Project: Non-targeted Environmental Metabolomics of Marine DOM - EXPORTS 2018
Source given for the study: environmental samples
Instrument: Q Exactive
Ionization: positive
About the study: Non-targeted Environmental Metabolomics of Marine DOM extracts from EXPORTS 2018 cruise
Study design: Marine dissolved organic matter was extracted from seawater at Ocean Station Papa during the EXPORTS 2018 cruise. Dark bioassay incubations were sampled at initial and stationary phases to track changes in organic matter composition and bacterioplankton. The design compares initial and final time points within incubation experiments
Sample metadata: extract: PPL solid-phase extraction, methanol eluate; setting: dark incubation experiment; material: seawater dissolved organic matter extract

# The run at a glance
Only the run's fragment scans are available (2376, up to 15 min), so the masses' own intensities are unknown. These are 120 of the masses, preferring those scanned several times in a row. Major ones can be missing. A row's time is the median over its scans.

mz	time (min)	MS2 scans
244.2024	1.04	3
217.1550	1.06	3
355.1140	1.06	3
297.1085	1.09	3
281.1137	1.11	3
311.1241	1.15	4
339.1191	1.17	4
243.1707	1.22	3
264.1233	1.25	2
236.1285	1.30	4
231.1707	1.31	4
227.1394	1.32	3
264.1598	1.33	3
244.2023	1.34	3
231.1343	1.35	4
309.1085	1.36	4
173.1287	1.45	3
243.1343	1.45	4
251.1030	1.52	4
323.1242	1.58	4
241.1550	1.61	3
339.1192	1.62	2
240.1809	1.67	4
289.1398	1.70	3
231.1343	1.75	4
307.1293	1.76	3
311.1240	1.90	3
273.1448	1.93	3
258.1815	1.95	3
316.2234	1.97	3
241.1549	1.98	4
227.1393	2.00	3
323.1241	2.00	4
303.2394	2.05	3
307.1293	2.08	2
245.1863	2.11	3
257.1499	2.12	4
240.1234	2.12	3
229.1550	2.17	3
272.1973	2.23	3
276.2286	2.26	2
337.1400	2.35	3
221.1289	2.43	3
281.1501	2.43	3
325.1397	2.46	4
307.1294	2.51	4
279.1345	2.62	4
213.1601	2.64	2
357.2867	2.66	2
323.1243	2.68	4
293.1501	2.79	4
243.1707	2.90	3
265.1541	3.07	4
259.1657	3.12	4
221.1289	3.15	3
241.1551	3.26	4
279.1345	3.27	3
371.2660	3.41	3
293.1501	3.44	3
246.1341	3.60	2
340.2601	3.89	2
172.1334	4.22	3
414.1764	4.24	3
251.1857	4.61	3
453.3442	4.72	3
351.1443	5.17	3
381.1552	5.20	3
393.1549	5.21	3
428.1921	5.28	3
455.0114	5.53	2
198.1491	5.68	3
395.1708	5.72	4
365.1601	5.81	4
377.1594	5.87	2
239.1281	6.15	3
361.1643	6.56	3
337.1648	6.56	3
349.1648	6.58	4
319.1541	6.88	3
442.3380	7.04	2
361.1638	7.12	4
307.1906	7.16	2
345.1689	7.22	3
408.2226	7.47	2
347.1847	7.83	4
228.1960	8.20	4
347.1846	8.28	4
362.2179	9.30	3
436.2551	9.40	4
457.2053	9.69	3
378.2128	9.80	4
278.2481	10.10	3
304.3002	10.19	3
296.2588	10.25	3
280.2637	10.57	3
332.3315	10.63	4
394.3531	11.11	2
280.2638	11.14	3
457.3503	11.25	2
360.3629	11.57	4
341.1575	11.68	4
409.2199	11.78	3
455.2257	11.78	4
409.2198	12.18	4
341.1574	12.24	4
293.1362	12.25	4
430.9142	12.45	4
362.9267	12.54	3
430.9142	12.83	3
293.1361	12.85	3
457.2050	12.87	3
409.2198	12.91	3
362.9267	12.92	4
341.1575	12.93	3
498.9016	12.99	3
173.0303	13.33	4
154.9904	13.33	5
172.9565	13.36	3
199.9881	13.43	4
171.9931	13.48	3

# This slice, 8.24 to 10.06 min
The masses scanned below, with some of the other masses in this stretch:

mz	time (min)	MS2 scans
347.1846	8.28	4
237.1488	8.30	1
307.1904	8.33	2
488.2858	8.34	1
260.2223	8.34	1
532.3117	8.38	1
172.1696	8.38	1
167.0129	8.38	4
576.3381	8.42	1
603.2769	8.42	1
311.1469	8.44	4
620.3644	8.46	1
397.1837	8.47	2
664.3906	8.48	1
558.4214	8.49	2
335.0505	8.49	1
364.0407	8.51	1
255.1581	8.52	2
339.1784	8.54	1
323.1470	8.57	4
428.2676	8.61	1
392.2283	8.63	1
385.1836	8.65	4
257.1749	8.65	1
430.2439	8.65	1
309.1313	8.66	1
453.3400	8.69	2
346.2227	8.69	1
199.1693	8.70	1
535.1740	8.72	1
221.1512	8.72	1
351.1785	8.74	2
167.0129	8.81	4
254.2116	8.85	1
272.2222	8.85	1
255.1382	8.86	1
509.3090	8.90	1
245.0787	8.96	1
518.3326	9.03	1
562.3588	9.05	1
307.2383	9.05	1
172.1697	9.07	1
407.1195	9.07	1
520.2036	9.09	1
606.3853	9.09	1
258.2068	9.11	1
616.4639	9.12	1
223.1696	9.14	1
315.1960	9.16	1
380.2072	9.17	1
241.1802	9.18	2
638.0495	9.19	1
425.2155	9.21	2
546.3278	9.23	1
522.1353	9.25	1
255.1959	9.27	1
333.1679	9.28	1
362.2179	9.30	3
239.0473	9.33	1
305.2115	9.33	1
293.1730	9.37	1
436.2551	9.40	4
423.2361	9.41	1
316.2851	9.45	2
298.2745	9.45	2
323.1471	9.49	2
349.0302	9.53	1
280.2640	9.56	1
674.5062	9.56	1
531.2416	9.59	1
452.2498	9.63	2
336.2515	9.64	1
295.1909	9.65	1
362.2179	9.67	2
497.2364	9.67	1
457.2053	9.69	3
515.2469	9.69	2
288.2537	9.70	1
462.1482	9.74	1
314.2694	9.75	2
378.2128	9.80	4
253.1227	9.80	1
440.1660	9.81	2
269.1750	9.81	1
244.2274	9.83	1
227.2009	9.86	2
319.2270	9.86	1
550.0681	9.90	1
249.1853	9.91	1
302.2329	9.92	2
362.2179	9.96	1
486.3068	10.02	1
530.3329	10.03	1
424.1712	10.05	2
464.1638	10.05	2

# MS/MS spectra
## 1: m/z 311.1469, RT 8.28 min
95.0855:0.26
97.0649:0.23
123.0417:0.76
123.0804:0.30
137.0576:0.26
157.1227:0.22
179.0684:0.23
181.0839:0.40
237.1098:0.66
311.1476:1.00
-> Peaks explained: 237.1098 C11H18NaO4+, 181.0839 C8H14NaO3+, 137.0576 C6H10NaO2+, 123.0417 C5H8NaO2+, 97.0649 C6H9O+, 95.0855 C7H11+. Tentative composition C14H24NaO6+.

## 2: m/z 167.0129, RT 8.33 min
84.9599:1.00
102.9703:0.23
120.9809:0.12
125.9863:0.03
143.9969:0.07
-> Likely inorganic or metal-containing ion.

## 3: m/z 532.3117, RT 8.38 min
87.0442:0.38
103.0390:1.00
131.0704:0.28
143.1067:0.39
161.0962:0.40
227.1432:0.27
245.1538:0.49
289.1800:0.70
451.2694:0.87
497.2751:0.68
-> Assigned product ions: 451.2694 C25H39O7+, 103.0390 C4H7O3+. C26H46NO10+; most likely C26H42O10 as [M+NH4]+. No structure assigned.

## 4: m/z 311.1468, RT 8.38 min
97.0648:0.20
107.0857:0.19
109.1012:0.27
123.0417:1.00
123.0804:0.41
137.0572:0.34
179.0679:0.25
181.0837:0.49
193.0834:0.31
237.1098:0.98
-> Formula candidates: C14H24NaO6+ 0.15. Low-mass fragments fit 109.1012 C8H13+, 107.0857 C8H11+, 97.0648 C6H9O+.

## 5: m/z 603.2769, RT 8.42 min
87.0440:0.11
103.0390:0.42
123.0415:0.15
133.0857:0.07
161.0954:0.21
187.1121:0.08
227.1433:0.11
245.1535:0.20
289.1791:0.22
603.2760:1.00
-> Low-mass fragments fit 133.0857 C6H13O3+, 103.0390 C4H7O3+, 87.0440 C4H7O2+.

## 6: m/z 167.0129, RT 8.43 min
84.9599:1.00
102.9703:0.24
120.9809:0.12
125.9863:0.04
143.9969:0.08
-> Likely inorganic or metal-containing ion.

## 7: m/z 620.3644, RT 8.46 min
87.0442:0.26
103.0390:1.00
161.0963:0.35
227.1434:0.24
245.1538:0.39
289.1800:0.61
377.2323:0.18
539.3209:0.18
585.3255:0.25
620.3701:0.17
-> Assigned ions: 289.1800 C18H25O3+, 245.1538 C16H21O2+, 227.1434 C16H19O+, 161.0963 C11H13O+, 103.0390 C4H7O3+, 87.0442 C4H7O2+. C30H54NO12+; most likely C30H50O12 as [M+NH4]+. No structure assigned. Class: Benzene and substituted derivatives.

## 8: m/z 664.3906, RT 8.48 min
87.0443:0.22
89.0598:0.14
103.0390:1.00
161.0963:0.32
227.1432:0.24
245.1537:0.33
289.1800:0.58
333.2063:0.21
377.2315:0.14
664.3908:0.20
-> Assigned product ions: 289.1800 C18H25O3+, 245.1537 C16H21O2+, 227.1432 C16H19O+, 161.0963 C11H13O+, 103.0390 C4H7O3+, 87.0443 C4H7O2+. C32H58NO13+; most likely C32H54O13 as [M+NH4]+. No structure assigned.

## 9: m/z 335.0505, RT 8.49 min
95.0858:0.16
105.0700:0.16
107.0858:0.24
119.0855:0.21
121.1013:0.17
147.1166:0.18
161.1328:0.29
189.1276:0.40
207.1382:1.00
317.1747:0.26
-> Low-mass fragments fit 121.1013 C9H13+, 119.0855 C9H11+, 107.0858 C8H11+, 105.0700 C8H9+, 95.0858 C7H11+.

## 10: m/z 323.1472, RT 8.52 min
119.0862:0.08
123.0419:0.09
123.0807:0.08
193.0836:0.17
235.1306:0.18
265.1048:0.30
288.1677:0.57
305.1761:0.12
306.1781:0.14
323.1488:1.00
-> Assigned ions: 265.1048 C12H18NaO5+, 235.1306 C12H20NaO3+, 193.0836 C9H14NaO3+, 123.0419 C5H8NaO2+, 119.0862 C9H11+. C15H24NaO6+; most likely C15H24O6 as [M+Na]+. No structure assigned.

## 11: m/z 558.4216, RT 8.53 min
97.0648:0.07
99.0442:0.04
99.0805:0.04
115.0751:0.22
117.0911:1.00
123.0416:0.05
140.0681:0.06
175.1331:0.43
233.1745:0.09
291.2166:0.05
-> Fragment formulas: 291.2166 C15H31O5+, 233.1745 C12H25O4+, 175.1331 C9H19O3+, 117.0911 C6H13O2+, 115.0751 C6H11O2+, 97.0648 C6H9O+. Tentatively PPG (9), CC(O)COC(C)COC(C)COC(C)COC(C)COC(C)COC(C)COC(C)COC(C)CO (C27H56O10, [M+NH4]+). Class: Organooxygen compounds.
Candidates for C27H56O10 [M+NH4]+, with the chance of each: PPG (9), CC(O)COC(C)COC(C)COC(C)COC(C)COC(C)COC(C)COC(C)COC(C)CO, p=65% | none of these, p=35%

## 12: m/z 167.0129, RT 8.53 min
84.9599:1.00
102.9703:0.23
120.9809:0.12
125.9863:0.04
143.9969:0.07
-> Likely inorganic or metal-containing ion.

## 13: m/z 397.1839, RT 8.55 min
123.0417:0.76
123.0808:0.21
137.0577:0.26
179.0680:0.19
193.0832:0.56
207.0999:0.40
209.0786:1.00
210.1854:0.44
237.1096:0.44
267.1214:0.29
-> Fragments: 267.1214 C12H20NaO5+, 237.1096 C11H18NaO4+, 209.0786 C9H14NaO4+, 207.0999 C10H16NaO3+, 193.0832 C9H14NaO3+, 123.0417 C5H8NaO2+. C18H30NaO8+; most likely C18H30O8 as [M+Na]+. No structure assigned.

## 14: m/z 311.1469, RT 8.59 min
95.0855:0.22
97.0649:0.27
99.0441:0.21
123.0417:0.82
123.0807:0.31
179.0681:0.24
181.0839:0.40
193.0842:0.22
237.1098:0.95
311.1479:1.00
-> Peaks explained: 237.1098 C11H18NaO4+, 181.0839 C8H14NaO3+, 179.0681 C8H12NaO3+, 123.0417 C5H8NaO2+, 97.0649 C6H9O+, 95.0855 C7H11+. Tentative composition C14H24NaO6+.

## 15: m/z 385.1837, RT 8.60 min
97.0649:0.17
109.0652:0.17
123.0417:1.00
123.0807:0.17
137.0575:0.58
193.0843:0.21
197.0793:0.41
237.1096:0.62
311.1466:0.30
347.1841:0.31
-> Tentative composition C17H30NaO8+.

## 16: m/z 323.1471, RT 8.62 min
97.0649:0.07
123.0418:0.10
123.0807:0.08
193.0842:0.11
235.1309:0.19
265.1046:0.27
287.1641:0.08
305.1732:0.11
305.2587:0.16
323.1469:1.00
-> Fragment formulas: 265.1046 C12H18NaO5+, 235.1309 C12H20NaO3+, 193.0842 C9H14NaO3+. C15H24NaO6+; most likely C15H24O6 as [M+Na]+. No structure assigned.

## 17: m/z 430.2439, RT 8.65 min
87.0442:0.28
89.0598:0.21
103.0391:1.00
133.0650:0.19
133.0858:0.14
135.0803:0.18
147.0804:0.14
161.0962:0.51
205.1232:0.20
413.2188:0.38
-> Fragments: 161.0962 C11H13O+, 103.0391 C4H7O3+, 87.0442 C4H7O2+. Tentative composition C21H36NO8+.

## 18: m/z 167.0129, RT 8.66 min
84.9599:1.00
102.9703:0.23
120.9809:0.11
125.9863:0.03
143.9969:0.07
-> Likely inorganic or metal-containing ion.

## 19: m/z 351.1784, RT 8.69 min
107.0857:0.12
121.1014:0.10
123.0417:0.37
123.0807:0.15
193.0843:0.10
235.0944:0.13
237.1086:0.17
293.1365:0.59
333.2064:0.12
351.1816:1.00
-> Formula candidates: C17H28NaO6+ 0.38. Low-mass fragments fit 121.1014 C9H13+, 107.0857 C8H11+.

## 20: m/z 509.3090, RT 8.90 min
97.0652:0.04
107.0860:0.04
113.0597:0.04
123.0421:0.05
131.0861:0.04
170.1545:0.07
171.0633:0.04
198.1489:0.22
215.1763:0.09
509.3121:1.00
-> C26H46NaO8+; most likely C26H46O8 as [M+Na]+. No structure assigned. Another ion of the same compound would help confirm this.

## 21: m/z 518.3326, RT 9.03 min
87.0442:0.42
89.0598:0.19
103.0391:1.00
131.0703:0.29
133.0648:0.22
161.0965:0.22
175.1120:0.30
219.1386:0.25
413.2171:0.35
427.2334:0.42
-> Peaks explained: 175.1120 C12H15O+, 131.0703 C6H11O3+, 103.0391 C4H7O3+, 87.0442 C4H7O2+. C26H48NO9+; most likely C26H44O9 as [M+NH4]+. No structure assigned.

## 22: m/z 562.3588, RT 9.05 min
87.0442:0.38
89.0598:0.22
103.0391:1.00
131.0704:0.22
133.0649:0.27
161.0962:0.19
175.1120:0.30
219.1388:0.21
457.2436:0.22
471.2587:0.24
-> C28H52NO10+; most likely C28H48O10 as [M+NH4]+. No structure assigned. Class: Benzene and substituted derivatives.

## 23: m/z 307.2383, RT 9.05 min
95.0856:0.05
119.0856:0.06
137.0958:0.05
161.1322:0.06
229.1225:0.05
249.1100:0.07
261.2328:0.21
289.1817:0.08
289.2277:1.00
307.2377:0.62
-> Fragment formulas: 289.2277 C18H29N2O+, 261.2328 C17H29N2+, 119.0856 C9H11+. Ion formula C18H31N2O2+; adduct and structure open.

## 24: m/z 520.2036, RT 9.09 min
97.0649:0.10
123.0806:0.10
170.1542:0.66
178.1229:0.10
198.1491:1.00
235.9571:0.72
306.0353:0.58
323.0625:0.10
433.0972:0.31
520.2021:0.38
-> Low-mass fragments fit 170.1542 C10H20NO+, 97.0649 C6H9O+.

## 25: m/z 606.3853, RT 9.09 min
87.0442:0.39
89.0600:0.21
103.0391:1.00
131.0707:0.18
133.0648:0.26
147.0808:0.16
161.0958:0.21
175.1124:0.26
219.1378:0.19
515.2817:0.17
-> Peaks explained: 133.0648 C9H9O+, 103.0391 C4H7O3+, 87.0442 C4H7O2+. C30H56NO11+; most likely C30H52O11 as [M+NH4]+. No structure assigned. Class: Benzene and substituted derivatives.

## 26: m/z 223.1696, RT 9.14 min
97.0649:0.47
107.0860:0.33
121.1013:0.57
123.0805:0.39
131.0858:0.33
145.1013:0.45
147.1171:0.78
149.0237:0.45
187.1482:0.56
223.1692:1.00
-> Assigned ions: 187.1482 C14H19+, 147.1171 C11H15+, 145.1013 C11H13+, 121.1013 C9H13+, 107.0860 C8H11+, 97.0649 C6H9O+. Ion formula C14H23O2+; adduct and structure open.

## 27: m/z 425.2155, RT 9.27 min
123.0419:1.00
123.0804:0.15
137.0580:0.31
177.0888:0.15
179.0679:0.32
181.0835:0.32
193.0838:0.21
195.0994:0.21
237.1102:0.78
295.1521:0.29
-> C20H34NaO8+; most likely C20H34O8 as [M+Na]+. No structure assigned.

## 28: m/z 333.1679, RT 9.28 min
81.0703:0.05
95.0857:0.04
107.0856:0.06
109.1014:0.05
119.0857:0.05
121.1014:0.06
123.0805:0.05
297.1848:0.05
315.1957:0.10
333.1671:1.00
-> C17H26NaO5+; most likely C17H26O5 as [M+Na]+. No structure assigned. Another ion of the same compound would help confirm this.

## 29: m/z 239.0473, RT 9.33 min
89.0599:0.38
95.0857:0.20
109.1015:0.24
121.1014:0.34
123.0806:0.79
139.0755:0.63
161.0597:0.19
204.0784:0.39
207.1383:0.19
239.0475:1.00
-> Peaks explained: 161.0597 C10H9O2+, 139.0755 C8H11O2+. Tentative composition C12H12ClO3+.

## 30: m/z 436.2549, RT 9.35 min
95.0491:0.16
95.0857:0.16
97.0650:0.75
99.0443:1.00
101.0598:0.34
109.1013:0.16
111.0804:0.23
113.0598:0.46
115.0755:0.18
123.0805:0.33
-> Peaks explained: 113.0598 C6H9O2+, 101.0598 C5H9O2+, 99.0443 C5H7O2+, 97.0650 C6H9O+. C20H38NO9+; most likely C20H34O9 as [M+NH4]+. No structure assigned.

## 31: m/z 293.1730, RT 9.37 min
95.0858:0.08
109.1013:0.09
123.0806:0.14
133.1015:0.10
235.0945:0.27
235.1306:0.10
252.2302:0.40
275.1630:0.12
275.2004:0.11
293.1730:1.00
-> Neutral losses: H2O to 275.1630. Low-mass fragments fit 109.1013 C8H13+, 95.0858 C7H11+.

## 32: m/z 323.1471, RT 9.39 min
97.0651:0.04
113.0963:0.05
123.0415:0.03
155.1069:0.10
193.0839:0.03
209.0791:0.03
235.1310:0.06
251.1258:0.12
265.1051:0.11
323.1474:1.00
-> Assigned ions: 265.1051 C12H18NaO5+, 251.1258 C12H20NaO4+. C15H24NaO6+; most likely C15H24O6 as [M+Na]+. No structure assigned.

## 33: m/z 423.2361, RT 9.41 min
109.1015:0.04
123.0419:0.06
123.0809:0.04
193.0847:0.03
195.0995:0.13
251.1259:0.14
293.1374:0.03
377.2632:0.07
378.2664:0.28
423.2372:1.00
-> Peaks explained: 251.1259 C12H20NaO4+, 195.0995 C9H16NaO3+, 123.0419 C5H8NaO2+, 109.1015 C8H13+. C21H36NaO7+; most likely C21H36O7 as [M+Na]+. No structure assigned.

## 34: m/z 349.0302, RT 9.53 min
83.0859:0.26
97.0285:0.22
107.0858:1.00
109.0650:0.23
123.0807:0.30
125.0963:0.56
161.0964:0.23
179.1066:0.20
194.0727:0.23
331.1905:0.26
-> Formula candidates: C17H14ClO4S+ 0.21. Low-mass fragments fit 125.0963 C8H13O+, 109.0650 C7H9O+, 107.0858 C8H11+, 97.0285 C5H5O2+, 83.0859 C6H11+.

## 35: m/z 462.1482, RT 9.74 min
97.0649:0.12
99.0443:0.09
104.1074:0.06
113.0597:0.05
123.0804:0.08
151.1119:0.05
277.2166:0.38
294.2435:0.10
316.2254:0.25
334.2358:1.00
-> Low-mass fragments fit 151.1119 C10H15O+, 113.0597 C6H9O2+, 104.1074 C5H14NO+, 99.0443 C5H7O2+, 97.0649 C6H9O+.

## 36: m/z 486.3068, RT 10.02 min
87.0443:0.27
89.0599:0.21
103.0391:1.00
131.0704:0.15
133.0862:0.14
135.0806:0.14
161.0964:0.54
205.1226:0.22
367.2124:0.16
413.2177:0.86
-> Assigned product ions: 413.2177 C21H33O8+, 161.0964 C11H13O+, 103.0391 C4H7O3+, 87.0443 C4H7O2+. Tentative composition C25H44NO8+.

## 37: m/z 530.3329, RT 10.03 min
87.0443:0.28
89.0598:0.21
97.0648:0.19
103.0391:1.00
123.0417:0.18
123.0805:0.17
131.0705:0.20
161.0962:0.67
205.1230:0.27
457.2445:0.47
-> Assigned ions: 457.2445 C23H37O9+, 205.1230 C13H17O2+, 161.0962 C11H13O+, 103.0391 C4H7O3+, 89.0598 C4H9O2+, 87.0443 C4H7O2+. Tentative composition C27H48NO9+.

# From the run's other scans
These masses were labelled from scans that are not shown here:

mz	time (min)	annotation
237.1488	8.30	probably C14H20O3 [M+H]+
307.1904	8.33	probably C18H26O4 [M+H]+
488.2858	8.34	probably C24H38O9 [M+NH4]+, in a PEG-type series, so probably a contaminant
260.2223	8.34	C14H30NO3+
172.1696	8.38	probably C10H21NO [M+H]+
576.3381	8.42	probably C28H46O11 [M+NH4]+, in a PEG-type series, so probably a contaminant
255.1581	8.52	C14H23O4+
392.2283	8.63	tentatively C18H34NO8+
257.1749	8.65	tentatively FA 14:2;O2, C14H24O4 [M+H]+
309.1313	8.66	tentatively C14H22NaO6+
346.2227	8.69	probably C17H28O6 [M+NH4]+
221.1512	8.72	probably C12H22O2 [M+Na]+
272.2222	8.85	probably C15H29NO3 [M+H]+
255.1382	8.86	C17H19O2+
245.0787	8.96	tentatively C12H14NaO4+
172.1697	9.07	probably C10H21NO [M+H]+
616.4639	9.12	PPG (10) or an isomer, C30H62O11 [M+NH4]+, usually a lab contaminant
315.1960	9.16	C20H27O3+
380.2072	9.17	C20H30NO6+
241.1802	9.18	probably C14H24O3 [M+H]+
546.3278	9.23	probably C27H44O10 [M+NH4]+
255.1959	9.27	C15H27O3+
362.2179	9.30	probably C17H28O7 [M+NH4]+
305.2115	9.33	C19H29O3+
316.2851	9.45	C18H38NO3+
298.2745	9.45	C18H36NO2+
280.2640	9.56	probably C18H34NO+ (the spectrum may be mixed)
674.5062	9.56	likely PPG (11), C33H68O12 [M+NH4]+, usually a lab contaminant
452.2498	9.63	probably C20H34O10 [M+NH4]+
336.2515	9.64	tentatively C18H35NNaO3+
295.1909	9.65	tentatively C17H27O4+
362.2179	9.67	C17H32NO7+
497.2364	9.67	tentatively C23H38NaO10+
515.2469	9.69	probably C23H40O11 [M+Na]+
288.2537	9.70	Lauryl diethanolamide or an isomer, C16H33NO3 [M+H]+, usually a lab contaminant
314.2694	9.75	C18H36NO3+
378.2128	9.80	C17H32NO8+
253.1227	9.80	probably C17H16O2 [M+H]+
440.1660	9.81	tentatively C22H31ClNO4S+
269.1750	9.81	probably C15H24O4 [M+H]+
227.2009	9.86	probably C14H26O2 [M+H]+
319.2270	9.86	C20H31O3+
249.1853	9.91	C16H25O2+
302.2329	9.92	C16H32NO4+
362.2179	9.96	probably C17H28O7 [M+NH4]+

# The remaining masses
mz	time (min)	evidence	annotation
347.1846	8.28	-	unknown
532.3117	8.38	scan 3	probably C26H42O10 [M+NH4]+, in a PEG-type series, so probably a contaminant
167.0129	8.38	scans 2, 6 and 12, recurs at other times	probably an inorganic or metal-containing ion (perhaps background, or a peak's tail)
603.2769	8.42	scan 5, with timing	probably [M+2Na-H]+ of the molecule that gives 576.3381 (C28H46O11), in a PEG-type series, so probably a contaminant
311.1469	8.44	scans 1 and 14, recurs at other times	tentatively C14H24NaO6+ (perhaps background, or a peak's tail)
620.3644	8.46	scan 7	probably C30H50O12 [M+NH4]+, in a PEG-type series, so probably a contaminant
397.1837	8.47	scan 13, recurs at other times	probably C18H30O8 [M+Na]+ (perhaps background, or a peak's tail)
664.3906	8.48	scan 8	probably C32H54O13 [M+NH4]+, in a PEG-type series, so probably a contaminant
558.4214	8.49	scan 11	tentatively PPG (9), C27H56O10 [M+NH4]+, usually a lab contaminant
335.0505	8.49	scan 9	unknown
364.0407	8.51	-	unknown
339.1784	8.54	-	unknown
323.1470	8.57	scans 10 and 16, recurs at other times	probably C15H24O6 [M+Na]+ (perhaps background, or a peak's tail)
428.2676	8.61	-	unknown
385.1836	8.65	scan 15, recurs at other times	tentatively C17H30NaO8+ (perhaps background, or a peak's tail)
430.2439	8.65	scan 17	tentatively C21H36NO8+
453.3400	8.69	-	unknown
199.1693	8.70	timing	probably [M+H]+ of the molecule that gives 221.1512 (C12H22O2)
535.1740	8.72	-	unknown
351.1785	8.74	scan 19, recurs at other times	unknown (perhaps background, or a peak's tail)
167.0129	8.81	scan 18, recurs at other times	probably an inorganic or metal-containing ion (perhaps background, or a peak's tail)
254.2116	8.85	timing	probably [M+H-H2O]+ of the molecule that gives 272.2222 (C15H29NO3)
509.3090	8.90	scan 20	probably C26H46O8 [M+Na]+
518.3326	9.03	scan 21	probably C26H44O9 [M+NH4]+
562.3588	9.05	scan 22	probably C28H48O10 [M+NH4]+
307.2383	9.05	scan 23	C18H31N2O2+
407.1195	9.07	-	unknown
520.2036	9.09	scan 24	unknown
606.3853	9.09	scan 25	probably C30H52O11 [M+NH4]+
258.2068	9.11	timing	probably [M+NH4]+ of the molecule that gives 241.1802 (C14H24O3)
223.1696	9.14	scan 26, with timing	probably [M+H-H2O]+ of the molecule that gives 241.1802 (C14H24O3)
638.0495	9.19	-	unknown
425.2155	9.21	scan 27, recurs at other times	probably C20H34O8 [M+Na]+ (perhaps background, or a peak's tail)
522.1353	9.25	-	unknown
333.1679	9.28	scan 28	probably C17H26O5 [M+Na]+
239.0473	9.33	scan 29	tentatively C12H12ClO3+
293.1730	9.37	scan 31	unknown
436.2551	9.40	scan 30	probably C20H34O9 [M+NH4]+
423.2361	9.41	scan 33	probably C21H36O7 [M+Na]+
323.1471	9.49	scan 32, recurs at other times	probably C15H24O6 [M+Na]+ (perhaps background, or a peak's tail)
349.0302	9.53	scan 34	unknown
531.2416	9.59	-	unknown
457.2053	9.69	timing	probably [M+Na]+ of the molecule that gives 452.2498 (C20H34O10)
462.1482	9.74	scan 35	unknown
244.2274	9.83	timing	probably [M+NH4]+ of the molecule that gives 227.2009 (C14H26O2)
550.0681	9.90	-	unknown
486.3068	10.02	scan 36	tentatively C25H44NO8+
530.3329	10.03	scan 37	tentatively C27H48NO9+
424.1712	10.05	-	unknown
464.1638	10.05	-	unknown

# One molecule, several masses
- At 8.42 min, 2 masses probably come from one molecule, C28H46O11, in a PEG-type series, so probably a contaminant: 576.3381 [M+NH4]+ and 603.2769 [M+2Na-H]+.
- At 8.72 min, 2 masses probably come from one molecule, C12H22O2: 221.1512 [M+Na]+ and 199.1693 [M+H]+.
- At 8.85 min, 2 masses probably come from one molecule, C15H29NO3: 272.2222 [M+H]+ and 254.2116 [M+H-H2O]+.
- At 9.18 min, 3 masses probably come from one molecule, C14H24O3: 241.1802 [M+H]+, 258.2068 [M+NH4]+ and 223.1696 [M+H-H2O]+.
- At 9.63 min, 2 masses probably come from one molecule, C20H34O10: 452.2498 [M+NH4]+ and 457.2053 [M+Na]+.
- At 9.86 min, 2 masses probably come from one molecule, C14H26O2: 227.2009 [M+H]+ and 244.2274 [M+NH4]+.